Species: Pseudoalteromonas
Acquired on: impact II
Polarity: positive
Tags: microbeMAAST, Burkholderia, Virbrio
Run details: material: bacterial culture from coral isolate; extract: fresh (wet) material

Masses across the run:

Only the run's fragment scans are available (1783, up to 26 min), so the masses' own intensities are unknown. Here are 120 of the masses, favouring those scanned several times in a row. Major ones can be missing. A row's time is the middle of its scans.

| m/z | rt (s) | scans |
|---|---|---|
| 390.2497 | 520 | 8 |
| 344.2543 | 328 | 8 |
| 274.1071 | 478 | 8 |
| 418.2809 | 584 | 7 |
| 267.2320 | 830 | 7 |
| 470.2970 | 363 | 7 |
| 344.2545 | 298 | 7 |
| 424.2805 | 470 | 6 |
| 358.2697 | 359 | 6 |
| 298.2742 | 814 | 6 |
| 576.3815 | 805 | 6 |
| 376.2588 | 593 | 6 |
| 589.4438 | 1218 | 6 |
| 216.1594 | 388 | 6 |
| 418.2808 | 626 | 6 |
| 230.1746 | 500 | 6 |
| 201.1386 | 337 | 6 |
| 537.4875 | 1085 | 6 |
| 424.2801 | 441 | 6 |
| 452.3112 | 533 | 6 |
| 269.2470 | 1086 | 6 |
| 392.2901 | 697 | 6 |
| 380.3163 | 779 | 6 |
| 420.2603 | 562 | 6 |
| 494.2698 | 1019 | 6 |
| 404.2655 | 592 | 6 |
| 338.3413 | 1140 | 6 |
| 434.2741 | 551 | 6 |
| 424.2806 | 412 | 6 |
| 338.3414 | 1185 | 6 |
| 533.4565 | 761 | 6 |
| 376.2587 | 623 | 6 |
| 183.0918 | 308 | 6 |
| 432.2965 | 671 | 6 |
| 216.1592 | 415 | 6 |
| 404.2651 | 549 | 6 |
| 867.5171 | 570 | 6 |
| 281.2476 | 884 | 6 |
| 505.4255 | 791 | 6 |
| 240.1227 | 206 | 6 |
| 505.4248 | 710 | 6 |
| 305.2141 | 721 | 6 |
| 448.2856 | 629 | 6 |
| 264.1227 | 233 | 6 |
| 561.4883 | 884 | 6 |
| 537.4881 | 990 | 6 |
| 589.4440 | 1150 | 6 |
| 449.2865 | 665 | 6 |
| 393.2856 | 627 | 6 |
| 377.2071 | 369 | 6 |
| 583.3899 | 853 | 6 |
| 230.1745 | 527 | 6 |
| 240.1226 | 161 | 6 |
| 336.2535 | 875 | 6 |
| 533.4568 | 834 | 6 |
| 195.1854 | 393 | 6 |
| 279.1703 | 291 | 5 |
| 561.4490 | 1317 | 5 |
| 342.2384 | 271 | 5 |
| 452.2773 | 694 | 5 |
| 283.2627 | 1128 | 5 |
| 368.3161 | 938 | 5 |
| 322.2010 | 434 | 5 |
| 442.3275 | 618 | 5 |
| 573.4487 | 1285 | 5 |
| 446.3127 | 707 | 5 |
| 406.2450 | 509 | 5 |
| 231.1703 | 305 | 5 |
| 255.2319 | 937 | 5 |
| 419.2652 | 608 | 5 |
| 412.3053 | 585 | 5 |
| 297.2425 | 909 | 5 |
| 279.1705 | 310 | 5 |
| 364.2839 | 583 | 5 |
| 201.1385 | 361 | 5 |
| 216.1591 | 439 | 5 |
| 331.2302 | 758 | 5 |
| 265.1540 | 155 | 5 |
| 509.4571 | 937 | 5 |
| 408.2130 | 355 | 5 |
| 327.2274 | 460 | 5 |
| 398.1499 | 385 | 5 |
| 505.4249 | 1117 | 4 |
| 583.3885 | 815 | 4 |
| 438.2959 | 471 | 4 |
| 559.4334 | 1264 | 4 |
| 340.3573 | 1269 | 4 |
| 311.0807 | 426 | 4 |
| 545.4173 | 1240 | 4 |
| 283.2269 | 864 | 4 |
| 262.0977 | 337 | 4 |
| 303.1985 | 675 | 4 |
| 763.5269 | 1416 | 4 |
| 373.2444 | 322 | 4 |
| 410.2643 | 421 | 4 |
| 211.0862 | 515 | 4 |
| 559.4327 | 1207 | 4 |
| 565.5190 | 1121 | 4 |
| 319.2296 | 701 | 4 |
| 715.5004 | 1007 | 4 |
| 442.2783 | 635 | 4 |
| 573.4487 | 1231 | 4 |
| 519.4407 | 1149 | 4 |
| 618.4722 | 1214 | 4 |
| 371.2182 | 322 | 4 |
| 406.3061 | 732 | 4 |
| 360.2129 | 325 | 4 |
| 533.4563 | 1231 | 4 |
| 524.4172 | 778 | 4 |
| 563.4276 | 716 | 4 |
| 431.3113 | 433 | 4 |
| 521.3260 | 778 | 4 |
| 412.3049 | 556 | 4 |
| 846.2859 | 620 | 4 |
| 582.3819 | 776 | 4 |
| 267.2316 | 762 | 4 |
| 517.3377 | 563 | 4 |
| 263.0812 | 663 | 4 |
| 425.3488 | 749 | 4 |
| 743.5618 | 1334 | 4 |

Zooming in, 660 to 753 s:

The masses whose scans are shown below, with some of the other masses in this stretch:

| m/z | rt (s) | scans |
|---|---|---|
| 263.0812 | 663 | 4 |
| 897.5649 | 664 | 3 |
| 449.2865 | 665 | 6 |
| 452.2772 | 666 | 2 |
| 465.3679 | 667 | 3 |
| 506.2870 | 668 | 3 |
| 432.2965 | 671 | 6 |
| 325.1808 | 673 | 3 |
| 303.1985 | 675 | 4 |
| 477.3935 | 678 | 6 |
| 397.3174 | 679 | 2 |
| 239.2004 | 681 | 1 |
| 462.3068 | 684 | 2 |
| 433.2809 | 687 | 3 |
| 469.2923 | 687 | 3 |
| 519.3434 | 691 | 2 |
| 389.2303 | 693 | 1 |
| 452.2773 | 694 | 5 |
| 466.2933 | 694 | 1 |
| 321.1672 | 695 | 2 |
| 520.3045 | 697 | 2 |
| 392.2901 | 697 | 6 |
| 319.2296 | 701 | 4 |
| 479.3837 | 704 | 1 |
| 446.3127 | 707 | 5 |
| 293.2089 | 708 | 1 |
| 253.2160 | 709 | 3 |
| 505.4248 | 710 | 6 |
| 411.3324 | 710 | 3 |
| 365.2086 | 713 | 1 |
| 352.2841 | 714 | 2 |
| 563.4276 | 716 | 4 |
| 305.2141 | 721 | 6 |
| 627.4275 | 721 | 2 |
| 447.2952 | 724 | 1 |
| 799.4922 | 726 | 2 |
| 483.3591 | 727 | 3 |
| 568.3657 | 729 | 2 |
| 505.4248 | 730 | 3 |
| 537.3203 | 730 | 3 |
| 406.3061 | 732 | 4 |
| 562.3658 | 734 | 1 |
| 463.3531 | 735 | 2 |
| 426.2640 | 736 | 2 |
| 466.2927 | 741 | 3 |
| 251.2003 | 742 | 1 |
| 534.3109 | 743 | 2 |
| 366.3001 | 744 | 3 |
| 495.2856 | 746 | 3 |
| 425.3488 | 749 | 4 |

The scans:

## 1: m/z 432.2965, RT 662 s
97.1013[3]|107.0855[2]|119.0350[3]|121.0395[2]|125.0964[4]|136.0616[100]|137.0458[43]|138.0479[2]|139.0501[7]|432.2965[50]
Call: Likely formula C23H37N5O3 ([M+H]+, ion C23H38N5O3+).
Candidates for C23H37N5O3 [M+H]+, with the chance of each: O=C(O)CCCCCCCCCCCCCCCCC(=O)Nc1ncnc2nc[nH]c12 (in silico), p=13%; 9-(6-aminopurin-9-yl)-8-oxooctadecanoic acid, CCCCCCCCCC(C(=O)CCCCCCC(=O)O)n1cnc2c(N)ncnc21, p=5%; 10-(6-aminopurin-9-yl)-8-oxooctadecanoic acid, CCCCCCCCC(CC(=O)CCCCCCC(=O)O)n1cnc2c(N)ncnc21, p=3%; none of these, p=79%
Peak formulas, by exact mass: 136.0616 C5H6N5+; 137.0458 C5H5N4O+; 432.2965 precursor

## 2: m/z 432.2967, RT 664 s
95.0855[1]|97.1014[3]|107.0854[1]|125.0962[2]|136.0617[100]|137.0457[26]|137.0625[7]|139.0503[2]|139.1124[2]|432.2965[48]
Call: Likely formula C23H37N5O3 ([M+H]+, ion C23H38N5O3+). Likely class: Imidazopyrimidines.
Candidates for C23H37N5O3 [M+H]+, with the chance of each: O=C(O)CCCCCCCCCCCCCCCCC(=O)Nc1ncnc2nc[nH]c12 (in silico), p=13%; 9-(6-aminopurin-9-yl)-8-oxooctadecanoic acid, CCCCCCCCCC(C(=O)CCCCCCC(=O)O)n1cnc2c(N)ncnc21, p=5%; 10-(6-aminopurin-9-yl)-8-oxooctadecanoic acid, CCCCCCCCC(CC(=O)CCCCCCC(=O)O)n1cnc2c(N)ncnc21, p=3%; none of these, p=79%
Peak formulas, by exact mass: 136.0617 C5H6N5+; 137.0457 C5H5N4O+; 432.2965 precursor

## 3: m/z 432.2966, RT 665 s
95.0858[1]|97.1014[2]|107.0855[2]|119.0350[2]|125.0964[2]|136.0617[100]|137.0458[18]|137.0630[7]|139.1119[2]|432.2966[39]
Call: Likely formula C23H37N5O3 ([M+H]+, ion C23H38N5O3+).
Candidates for C23H37N5O3 [M+H]+, with the chance of each: O=C(O)CCCCCCCCCCCCCCCCC(=O)Nc1ncnc2nc[nH]c12 (in silico), p=13%; 9-(6-aminopurin-9-yl)-8-oxooctadecanoic acid, CCCCCCCCCC(C(=O)CCCCCCC(=O)O)n1cnc2c(N)ncnc21, p=5%; 10-(6-aminopurin-9-yl)-8-oxooctadecanoic acid, CCCCCCCCC(CC(=O)CCCCCCC(=O)O)n1cnc2c(N)ncnc21, p=3%; none of these, p=79%
Peak formulas, by exact mass: 136.0617 C5H6N5+; 137.0458 C5H5N4O+; 432.2966 precursor

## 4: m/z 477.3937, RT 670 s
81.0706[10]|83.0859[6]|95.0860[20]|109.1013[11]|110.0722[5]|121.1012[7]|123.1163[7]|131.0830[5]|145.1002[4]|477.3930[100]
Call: Ion formula C30H53O4+; adduct and structure open.
Candidates for C30H52O4 [M+H]+, with the chance of each: Panaxatriol, CC1(C)CCCC(C)(C2CCC3(C)C2C(O)CC2C4(C)CCC(O)C(C)(C)C4C(O)CC23C)O1, p=25%; Protopanaxatriol, CC(C)=CCCC(C)(O)C1CCC2(C)C1C(O)CC1C3(C)CCC(O)C(C)(C)C3C(O)CC12C, p=11%; cyclotriacontane-1,7,16,22-tetrone, O=C1CCCCCCCCC(=O)CCCCCC(=O)CCCCCCCCC(=O)CCCCC1, p=8%; CC(C)(O)C1CCC(C)(C2CCC3(C)C2C(O)CC2C4(C)CCC(O)C(C)(C)C4CCC23C)O1, p=3%; none of these, p=53%
Peak formulas, by exact mass: 81.0706 C6H9+; 83.0859 C6H11+; 95.0860 C7H11+; 109.1013 C8H13+; 121.1012 C9H13+; 123.1163 C9H15+; 477.3930 precursor

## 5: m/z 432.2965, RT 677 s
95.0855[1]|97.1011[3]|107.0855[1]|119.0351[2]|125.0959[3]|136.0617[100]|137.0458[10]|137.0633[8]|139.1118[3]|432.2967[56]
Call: Likely formula C23H37N5O3 ([M+H]+, ion C23H38N5O3+). Likely class: Imidazopyrimidines.
Candidates for C23H37N5O3 [M+H]+, with the chance of each: O=C(O)CCCCCCCCCCCCCCCCC(=O)Nc1ncnc2nc[nH]c12 (in silico), p=13%; 9-(6-aminopurin-9-yl)-8-oxooctadecanoic acid, CCCCCCCCCC(C(=O)CCCCCCC(=O)O)n1cnc2c(N)ncnc21, p=5%; 10-(6-aminopurin-9-yl)-8-oxooctadecanoic acid, CCCCCCCCC(CC(=O)CCCCCCC(=O)O)n1cnc2c(N)ncnc21, p=3%; none of these, p=79%
Peak formulas, by exact mass: 136.0617 C5H6N5+; 137.0458 C5H5N4O+; 432.2967 precursor

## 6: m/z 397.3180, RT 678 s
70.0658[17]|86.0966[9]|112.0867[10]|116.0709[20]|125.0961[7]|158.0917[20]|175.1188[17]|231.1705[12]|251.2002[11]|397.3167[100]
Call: Likely formula C21H40N4O3 ([M+H]+, ion C21H41N4O3+).
Peak formulas, by exact mass: 70.0658 C4H8N+; 86.0966 C5H12N+; 112.0867 C5H10N3+; 116.0709 C5H10NO2+; 125.0961 C8H13O+; 158.0917 C6H12N3O2+; 175.1188 C6H15N4O2+; 231.1705 C11H23N2O3+; 251.2002 C16H27O2+; 397.3167 precursor

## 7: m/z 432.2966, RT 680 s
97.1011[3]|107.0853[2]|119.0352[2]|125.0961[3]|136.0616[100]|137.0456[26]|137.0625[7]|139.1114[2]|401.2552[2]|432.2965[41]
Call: Likely formula C23H37N5O3 ([M+H]+, ion C23H38N5O3+).
Candidates for C23H37N5O3 [M+H]+, with the chance of each: 10-(6-aminopurin-9-yl)-8-oxooctadecanoic acid, CCCCCCCCC(CC(=O)CCCCCCC(=O)O)n1cnc2c(N)ncnc21, p=6%; O=C(O)CCCCCCCCCCCCCCCCC(=O)Nc1ncnc2nc[nH]c12 (in silico), p=6%; 9-(6-aminopurin-9-yl)-8-oxooctadecanoic acid, CCCCCCCCCC(C(=O)CCCCCCC(=O)O)n1cnc2c(N)ncnc21, p=3%; none of these, p=85%
Peak formulas, by exact mass: 136.0616 C5H6N5+; 137.0456 C5H5N4O+; 432.2965 precursor

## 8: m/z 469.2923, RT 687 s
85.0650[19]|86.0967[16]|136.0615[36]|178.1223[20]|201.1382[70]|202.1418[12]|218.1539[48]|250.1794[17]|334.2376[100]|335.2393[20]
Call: Low-mass fragments fit 136.0615 C5H6N5+, 86.0967 C5H12N+, 85.0650 C5H9O+. Commonly read as 136.0615 (protonated adenine), 86.0967 (leucine or isoleucine immonium), though other structures fit.

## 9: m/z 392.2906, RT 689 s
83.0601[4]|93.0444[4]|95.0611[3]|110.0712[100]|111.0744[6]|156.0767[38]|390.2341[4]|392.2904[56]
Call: Likely formula C22H37N3O3 ([M+H]+, ion C22H38N3O3+).
Peak formulas, by exact mass: 83.0601 C4H7N2+; 93.0444 C5H5N2+; 110.0712 C5H8N3+; 156.0767 C6H10N3O2+; 392.2904 precursor

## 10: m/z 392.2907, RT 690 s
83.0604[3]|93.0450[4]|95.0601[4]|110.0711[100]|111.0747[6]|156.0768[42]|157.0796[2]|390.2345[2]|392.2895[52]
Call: Likely formula C22H37N3O3 ([M+H]+, ion C22H38N3O3+).
Peak formulas, by exact mass: 93.0450 C5H5N2+; 110.0711 C5H8N3+; 156.0768 C6H10N3O2+; 392.2895 precursor

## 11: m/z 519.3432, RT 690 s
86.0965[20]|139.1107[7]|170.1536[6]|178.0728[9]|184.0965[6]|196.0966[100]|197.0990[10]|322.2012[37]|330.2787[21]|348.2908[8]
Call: Best ion formula, uncertain: C29H47N2O6+.
Peak formulas, by exact mass: 86.0965 C5H12N+; 170.1536 C10H20NO+; 184.0965 C9H14NO3+; 196.0966 C10H14NO3+; 322.2012 C18H28NO4+; 330.2787 C22H36NO+; 348.2908 C22H38NO2+

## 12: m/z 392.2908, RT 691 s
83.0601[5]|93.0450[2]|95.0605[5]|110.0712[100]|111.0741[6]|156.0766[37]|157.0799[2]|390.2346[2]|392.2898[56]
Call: Likely formula C22H37N3O3 ([M+H]+, ion C22H38N3O3+). Likely class: Carboxylic acids and derivatives.
Peak formulas, by exact mass: 83.0601 C4H7N2+; 95.0605 C5H7N2+; 110.0712 C5H8N3+; 156.0766 C6H10N3O2+; 392.2898 precursor

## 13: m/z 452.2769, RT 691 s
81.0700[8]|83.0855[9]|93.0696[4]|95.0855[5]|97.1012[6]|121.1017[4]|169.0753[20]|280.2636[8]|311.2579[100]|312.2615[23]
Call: [M+H]+ of LPE 16:1, C21H42NO7P (rule-based lipid annotation).
Peak formulas, by exact mass: 81.0700 C6H9+; 83.0855 C6H11+; 95.0855 C7H11+; 97.1012 C7H13+; 121.1017 C9H13+; 280.2636 C18H34NO+; 311.2579 C19H35O3+

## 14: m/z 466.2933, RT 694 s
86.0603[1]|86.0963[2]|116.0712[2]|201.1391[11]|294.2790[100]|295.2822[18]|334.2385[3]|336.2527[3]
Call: Best ion formula, uncertain: C22H45NO7P+.
Peak formulas, by exact mass: 294.2790 C19H36NO+

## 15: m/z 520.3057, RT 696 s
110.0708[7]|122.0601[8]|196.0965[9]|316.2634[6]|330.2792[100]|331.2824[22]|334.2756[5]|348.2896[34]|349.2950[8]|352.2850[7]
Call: Low-mass fragments fit 122.0601 C7H8NO+, 110.0708 C5H8N3+.

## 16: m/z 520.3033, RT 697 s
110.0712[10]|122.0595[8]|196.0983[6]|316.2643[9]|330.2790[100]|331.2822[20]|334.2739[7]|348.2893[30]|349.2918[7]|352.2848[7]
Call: Best ion formula, uncertain: C25H47NO8P+. This ion alone may not settle the call.
Peak formulas, by exact mass: 122.0595 C7H8NO+; 316.2643 C21H34NO+; 330.2790 C22H36NO+; 334.2739 C21H36NO2+; 348.2893 C22H38NO2+; 352.2848 C21H38NO3+

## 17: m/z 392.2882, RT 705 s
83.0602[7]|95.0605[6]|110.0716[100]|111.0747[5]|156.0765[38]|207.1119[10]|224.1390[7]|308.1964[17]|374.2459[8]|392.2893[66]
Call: Low-mass fragments fit 156.0765 C6H10N3O2+, 110.0716 C5H8N3+, 95.0605 C5H7N2+, 83.0602 C4H7N2+. Commonly read as 110.0716 (histidine immonium), though other structures fit.

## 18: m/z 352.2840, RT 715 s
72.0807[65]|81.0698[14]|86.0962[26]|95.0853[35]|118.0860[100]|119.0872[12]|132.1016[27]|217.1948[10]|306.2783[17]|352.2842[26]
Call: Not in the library, but it fragments like FA 12:2 amide of valine offset by +56.0626 = +C4H8. Ion C21H38NO3+, neutral C21H37NO3. Most simply C4H8 more (longer chain), position undetermined. The link is tentative.
Peak formulas, by exact mass: 72.0807 C4H10N+; 81.0698 C6H9+; 95.0853 C7H11+; 118.0860 C5H12NO2+; 217.1948 C16H25+; 306.2783 C20H36NO+ (CH2O2 lost); 352.2842 precursor

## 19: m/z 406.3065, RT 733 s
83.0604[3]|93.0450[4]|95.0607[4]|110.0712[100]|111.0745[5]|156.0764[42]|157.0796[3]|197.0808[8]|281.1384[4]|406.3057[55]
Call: Likely formula C23H39N3O3 ([M+H]+, ion C23H40N3O3+).
Peak formulas, by exact mass: 93.0450 C5H5N2+; 110.0712 C5H8N3+; 156.0764 C6H10N3O2+; 406.3057 precursor

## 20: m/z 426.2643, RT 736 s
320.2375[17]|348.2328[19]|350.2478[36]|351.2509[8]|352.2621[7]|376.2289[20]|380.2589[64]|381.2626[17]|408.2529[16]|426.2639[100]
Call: Ion formula C26H36NO4+; adduct and structure open.
Candidates for C26H35NO4 [M+H]+, with the chance of each: Diprenorphine, COC12CCC3(CC1C(C)(C)O)C1Cc4ccc(O)c5c4C3(CCN1CC1CC1)C2O5, p=8%; COC1OC2c3c(cnc(C(=O)CO)c31)CCC1C3=C(C(C)C)CCC3(C)CCC12C, p=8%; COCC1(O)C(C(=O)O)=C2CC3CCC(C4CCCCC4)C24C1C1=C(CC34C)N=CC1 (in silico), p=6%; none of these, p=78%
Peak formulas, by exact mass: 320.2375 C23H30N+; 348.2328 C24H30NO+ (C2H6O3 lost); 350.2478 C24H32NO+ (C2H4O3 lost); 352.2621 C24H34NO+ (C2H2O3 lost); 380.2589 C25H34NO2+ (CH2O2 lost); 408.2529 C26H34NO3+ (H2O lost); 426.2639 precursor

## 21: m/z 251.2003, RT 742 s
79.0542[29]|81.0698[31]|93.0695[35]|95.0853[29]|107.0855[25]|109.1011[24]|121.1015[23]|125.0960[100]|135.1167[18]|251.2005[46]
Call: Ion formula C16H27O2+; adduct and structure open.
Peak formulas, by exact mass: 79.0542 C6H7+; 81.0698 C6H9+; 93.0695 C7H9+; 95.0853 C7H11+; 107.0855 C8H11+; 109.1011 C8H13+; 121.1015 C9H13+; 125.0960 C8H13O+; 135.1167 C10H15+; 251.2005 precursor

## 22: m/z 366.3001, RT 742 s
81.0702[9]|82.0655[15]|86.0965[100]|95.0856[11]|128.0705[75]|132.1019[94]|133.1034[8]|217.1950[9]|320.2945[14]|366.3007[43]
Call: Tentative: FA 16:2 amide of leucine (C22H39NO3, [M+H]+).
Peak formulas, by exact mass: 81.0702 C6H9+; 86.0965 C5H12N+; 95.0856 C7H11+; 132.1019 C6H14NO2+; 217.1950 C16H25+; 320.2945 C21H38NO+ (CH2O2 lost); 366.3007 precursor

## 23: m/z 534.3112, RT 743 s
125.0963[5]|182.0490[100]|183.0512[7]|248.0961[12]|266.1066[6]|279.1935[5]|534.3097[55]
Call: Low-mass fragments fit 125.0963 C8H13O+.

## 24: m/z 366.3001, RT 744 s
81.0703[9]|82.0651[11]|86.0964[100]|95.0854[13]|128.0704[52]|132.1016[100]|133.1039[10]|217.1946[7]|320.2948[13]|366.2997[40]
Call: Level 3: C22H39NO3 | [M+H]+ | FA 16:2 amide of leucine or isomer.
Peak formulas, by exact mass: 81.0703 C6H9+; 86.0964 C5H12N+; 95.0854 C7H11+; 132.1016 C6H14NO2+; 217.1946 C16H25+; 320.2948 C21H38NO+ (CH2O2 lost); 366.2997 precursor

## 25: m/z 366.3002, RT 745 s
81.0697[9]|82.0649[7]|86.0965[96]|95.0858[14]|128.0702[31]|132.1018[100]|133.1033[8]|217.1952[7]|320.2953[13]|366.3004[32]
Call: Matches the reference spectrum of FA 16:2 amide of leucine: C22H39NO3, ion [M+H]+.
Peak formulas, by exact mass: 81.0697 C6H9+; 86.0965 C5H12N+; 95.0858 C7H11+; 132.1018 C6H14NO2+; 217.1952 C16H25+; 320.2953 C21H38NO+ (CH2O2 lost); 366.3004 precursor

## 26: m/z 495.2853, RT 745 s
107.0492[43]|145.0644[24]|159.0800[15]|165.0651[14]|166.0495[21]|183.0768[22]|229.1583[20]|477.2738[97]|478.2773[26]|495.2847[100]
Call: Ion formula C29H39N2O5+; adduct and structure open.
Peak formulas, by exact mass: 107.0492 C7H7O+; 145.0644 C10H9O+; 159.0800 C11H11O+; 165.0651 C8H9N2O2+; 166.0495 C8H8NO3+; 183.0768 C8H11N2O3+; 229.1583 C16H21O+; 477.2738 C29H37N2O4+ (H2O lost); 495.2847 precursor

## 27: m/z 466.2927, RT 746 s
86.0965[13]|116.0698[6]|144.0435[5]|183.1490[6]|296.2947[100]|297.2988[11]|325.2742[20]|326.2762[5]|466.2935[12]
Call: Best ion formula, uncertain: C22H45NO7P+.
Peak formulas, by exact mass: 86.0965 C5H12N+; 116.0698 C5H10NO2+; 144.0435 C9H6NO+; 296.2947 C19H38NO+; 325.2742 C20H37O3+; 466.2935 precursor

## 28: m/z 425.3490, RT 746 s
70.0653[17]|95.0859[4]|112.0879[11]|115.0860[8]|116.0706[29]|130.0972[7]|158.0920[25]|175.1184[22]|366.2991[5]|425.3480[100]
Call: Likely formula C23H44N4O3 ([M+H]+, ion C23H45N4O3+).
Peak formulas, by exact mass: 70.0653 C4H8N+; 95.0859 C7H11+; 115.0860 C5H11N2O+; 116.0706 C5H10NO2+; 130.0972 C5H12N3O+; 158.0920 C6H12N3O2+; 175.1184 C6H15N4O2+; 425.3480 precursor

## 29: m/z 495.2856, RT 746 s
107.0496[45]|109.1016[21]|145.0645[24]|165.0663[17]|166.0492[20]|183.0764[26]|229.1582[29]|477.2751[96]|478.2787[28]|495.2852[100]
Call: Likely formula C29H38N2O5 ([M+H]+, ion C29H39N2O5+).
Candidates for C29H38N2O5 [M+H]+, with the chance of each: Ikarugamycin epoxide, CCC1C(C)CC2C3CC4C=CC(O)=C5C(=O)NC(CCCNC(=O)C=CCC4C3C3OC3C12)C5=O, p=22%; Xanthobaccin C, CCC1CC2CC3C4CC=CC(=O)NCCCC5NC(=O)C(=C5O)C(=O)C=CC4CC(=O)C3C2C1C, p=5%; none of these, p=73%
Peak formulas, by exact mass: 107.0496 C7H7O+; 109.1016 C8H13+; 145.0645 C10H9O+; 165.0663 C8H9N2O2+; 166.0492 C8H8NO3+; 183.0764 C8H11N2O3+; 229.1582 C16H21O+; 477.2751 C29H37N2O4+ (H2O lost); 495.2852 precursor

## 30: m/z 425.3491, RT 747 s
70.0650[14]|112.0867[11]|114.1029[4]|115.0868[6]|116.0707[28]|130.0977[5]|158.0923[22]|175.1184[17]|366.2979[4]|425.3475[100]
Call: Likely formula C23H44N4O3 ([M+H]+, ion C23H45N4O3+). Likely class: Carboxylic acids and derivatives.
Peak formulas, by exact mass: 70.0650 C4H8N+; 112.0867 C5H10N3+; 114.1029 C5H12N3+; 115.0868 C5H11N2O+; 116.0707 C5H10NO2+; 130.0977 C5H12N3O+; 158.0923 C6H12N3O2+; 175.1184 C6H15N4O2+; 366.2979 C20H38N4O2+•; 425.3475 precursor

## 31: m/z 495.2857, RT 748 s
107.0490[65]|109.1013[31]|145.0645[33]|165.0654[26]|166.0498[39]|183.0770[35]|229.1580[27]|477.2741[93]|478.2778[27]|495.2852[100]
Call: Likely formula C29H38N2O5 ([M+H]+, ion C29H39N2O5+).
Candidates for C29H38N2O5 [M+H]+, with the chance of each: Ikarugamycin epoxide, CCC1C(C)CC2C3CC4C=CC(O)=C5C(=O)NC(CCCNC(=O)C=CCC4C3C3OC3C12)C5=O, p=13%; Xanthobaccin C, CCC1CC2CC3C4CC=CC(=O)NCCCC5NC(=O)C(=C5O)C(=O)C=CC4CC(=O)C3C2C1C, p=13%; none of these, p=74%
Peak formulas, by exact mass: 107.0490 C7H7O+; 109.1013 C8H13+; 145.0645 C10H9O+; 165.0654 C8H9N2O2+; 166.0498 C8H8NO3+; 183.0770 C8H11N2O3+; 229.1580 C16H21O+; 477.2741 C29H37N2O4+ (H2O lost); 495.2852 precursor

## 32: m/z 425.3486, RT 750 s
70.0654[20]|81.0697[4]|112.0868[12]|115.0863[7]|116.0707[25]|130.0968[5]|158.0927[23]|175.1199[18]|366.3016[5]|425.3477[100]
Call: Likely formula C23H44N4O3 ([M+H]+, ion C23H45N4O3+). Likely class: Carboxylic acids and derivatives.
Peak formulas, by exact mass: 70.0654 C4H8N+; 81.0697 C6H9+; 112.0868 C5H10N3+; 115.0863 C5H11N2O+; 116.0707 C5H10NO2+; 130.0968 C5H12N3O+; 158.0927 C6H12N3O2+; 366.3016 C22H40NO3+ (CH5N3 lost); 425.3477 precursor

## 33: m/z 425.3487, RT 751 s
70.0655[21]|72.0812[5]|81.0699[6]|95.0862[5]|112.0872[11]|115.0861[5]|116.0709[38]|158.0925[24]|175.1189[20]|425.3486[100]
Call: Likely formula C23H44N4O3 ([M+H]+, ion C23H45N4O3+). Likely class: Carboxylic acids and derivatives.
Peak formulas, by exact mass: 70.0655 C4H8N+; 72.0812 C4H10N+; 81.0699 C6H9+; 95.0862 C7H11+; 112.0872 C5H10N3+; 115.0861 C5H11N2O+; 116.0709 C5H10NO2+; 158.0925 C6H12N3O2+; 175.1189 C6H15N4O2+; 425.3486 precursor

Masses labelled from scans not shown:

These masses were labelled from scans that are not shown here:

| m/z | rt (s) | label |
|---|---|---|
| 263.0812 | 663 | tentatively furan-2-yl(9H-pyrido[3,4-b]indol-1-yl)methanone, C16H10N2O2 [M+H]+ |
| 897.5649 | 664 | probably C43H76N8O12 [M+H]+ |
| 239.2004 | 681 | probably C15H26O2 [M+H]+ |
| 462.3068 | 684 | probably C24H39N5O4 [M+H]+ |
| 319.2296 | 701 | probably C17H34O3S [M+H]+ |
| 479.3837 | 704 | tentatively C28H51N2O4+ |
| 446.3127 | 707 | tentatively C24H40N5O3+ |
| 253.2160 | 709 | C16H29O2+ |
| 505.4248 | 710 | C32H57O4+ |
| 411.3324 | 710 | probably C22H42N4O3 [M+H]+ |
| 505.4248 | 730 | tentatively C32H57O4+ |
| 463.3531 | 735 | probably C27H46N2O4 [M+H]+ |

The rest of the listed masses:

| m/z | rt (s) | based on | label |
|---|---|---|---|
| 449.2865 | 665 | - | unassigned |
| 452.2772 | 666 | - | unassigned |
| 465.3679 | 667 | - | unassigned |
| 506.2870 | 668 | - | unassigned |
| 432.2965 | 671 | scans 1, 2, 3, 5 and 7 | probably C23H37N5O3 [M+H]+ |
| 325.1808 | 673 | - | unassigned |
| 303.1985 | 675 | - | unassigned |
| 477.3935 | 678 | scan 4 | C30H53O4+ |
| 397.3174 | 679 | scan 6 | probably C21H40N4O3 [M+H]+ |
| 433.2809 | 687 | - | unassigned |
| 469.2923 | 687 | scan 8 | unassigned |
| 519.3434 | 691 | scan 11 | tentatively C29H47N2O6+ |
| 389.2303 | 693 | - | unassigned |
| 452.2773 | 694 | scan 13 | LPE 16:1, C21H42NO7P [M+H]+ |
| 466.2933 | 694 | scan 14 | tentatively C22H45NO7P+ |
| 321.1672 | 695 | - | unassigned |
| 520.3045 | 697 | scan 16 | tentatively C25H47NO8P+ |
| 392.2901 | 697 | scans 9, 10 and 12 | probably C22H37N3O3 [M+H]+ |
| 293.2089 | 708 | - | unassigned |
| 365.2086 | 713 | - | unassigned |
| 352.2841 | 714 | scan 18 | C21H38NO3+ |
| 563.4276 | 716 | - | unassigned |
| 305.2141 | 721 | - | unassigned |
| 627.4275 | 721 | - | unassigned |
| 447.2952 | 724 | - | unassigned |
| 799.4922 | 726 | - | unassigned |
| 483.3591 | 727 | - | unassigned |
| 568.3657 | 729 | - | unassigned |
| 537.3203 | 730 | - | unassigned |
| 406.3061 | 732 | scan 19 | probably C23H39N3O3 [M+H]+ |
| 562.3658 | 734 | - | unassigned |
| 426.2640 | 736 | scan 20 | C26H36NO4+ |
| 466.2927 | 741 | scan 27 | tentatively C22H45NO7P+ |
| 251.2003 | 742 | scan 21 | C16H27O2+ |
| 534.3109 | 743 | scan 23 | unassigned |
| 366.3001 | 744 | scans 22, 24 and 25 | putatively FA 16:2 amide of leucine, C22H39NO3 [M+H]+ |
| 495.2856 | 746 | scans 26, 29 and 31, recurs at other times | probably C29H38N2O5 [M+H]+ (perhaps background, or a peak's tail) |
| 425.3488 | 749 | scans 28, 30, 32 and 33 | probably C23H44N4O3 [M+H]+ |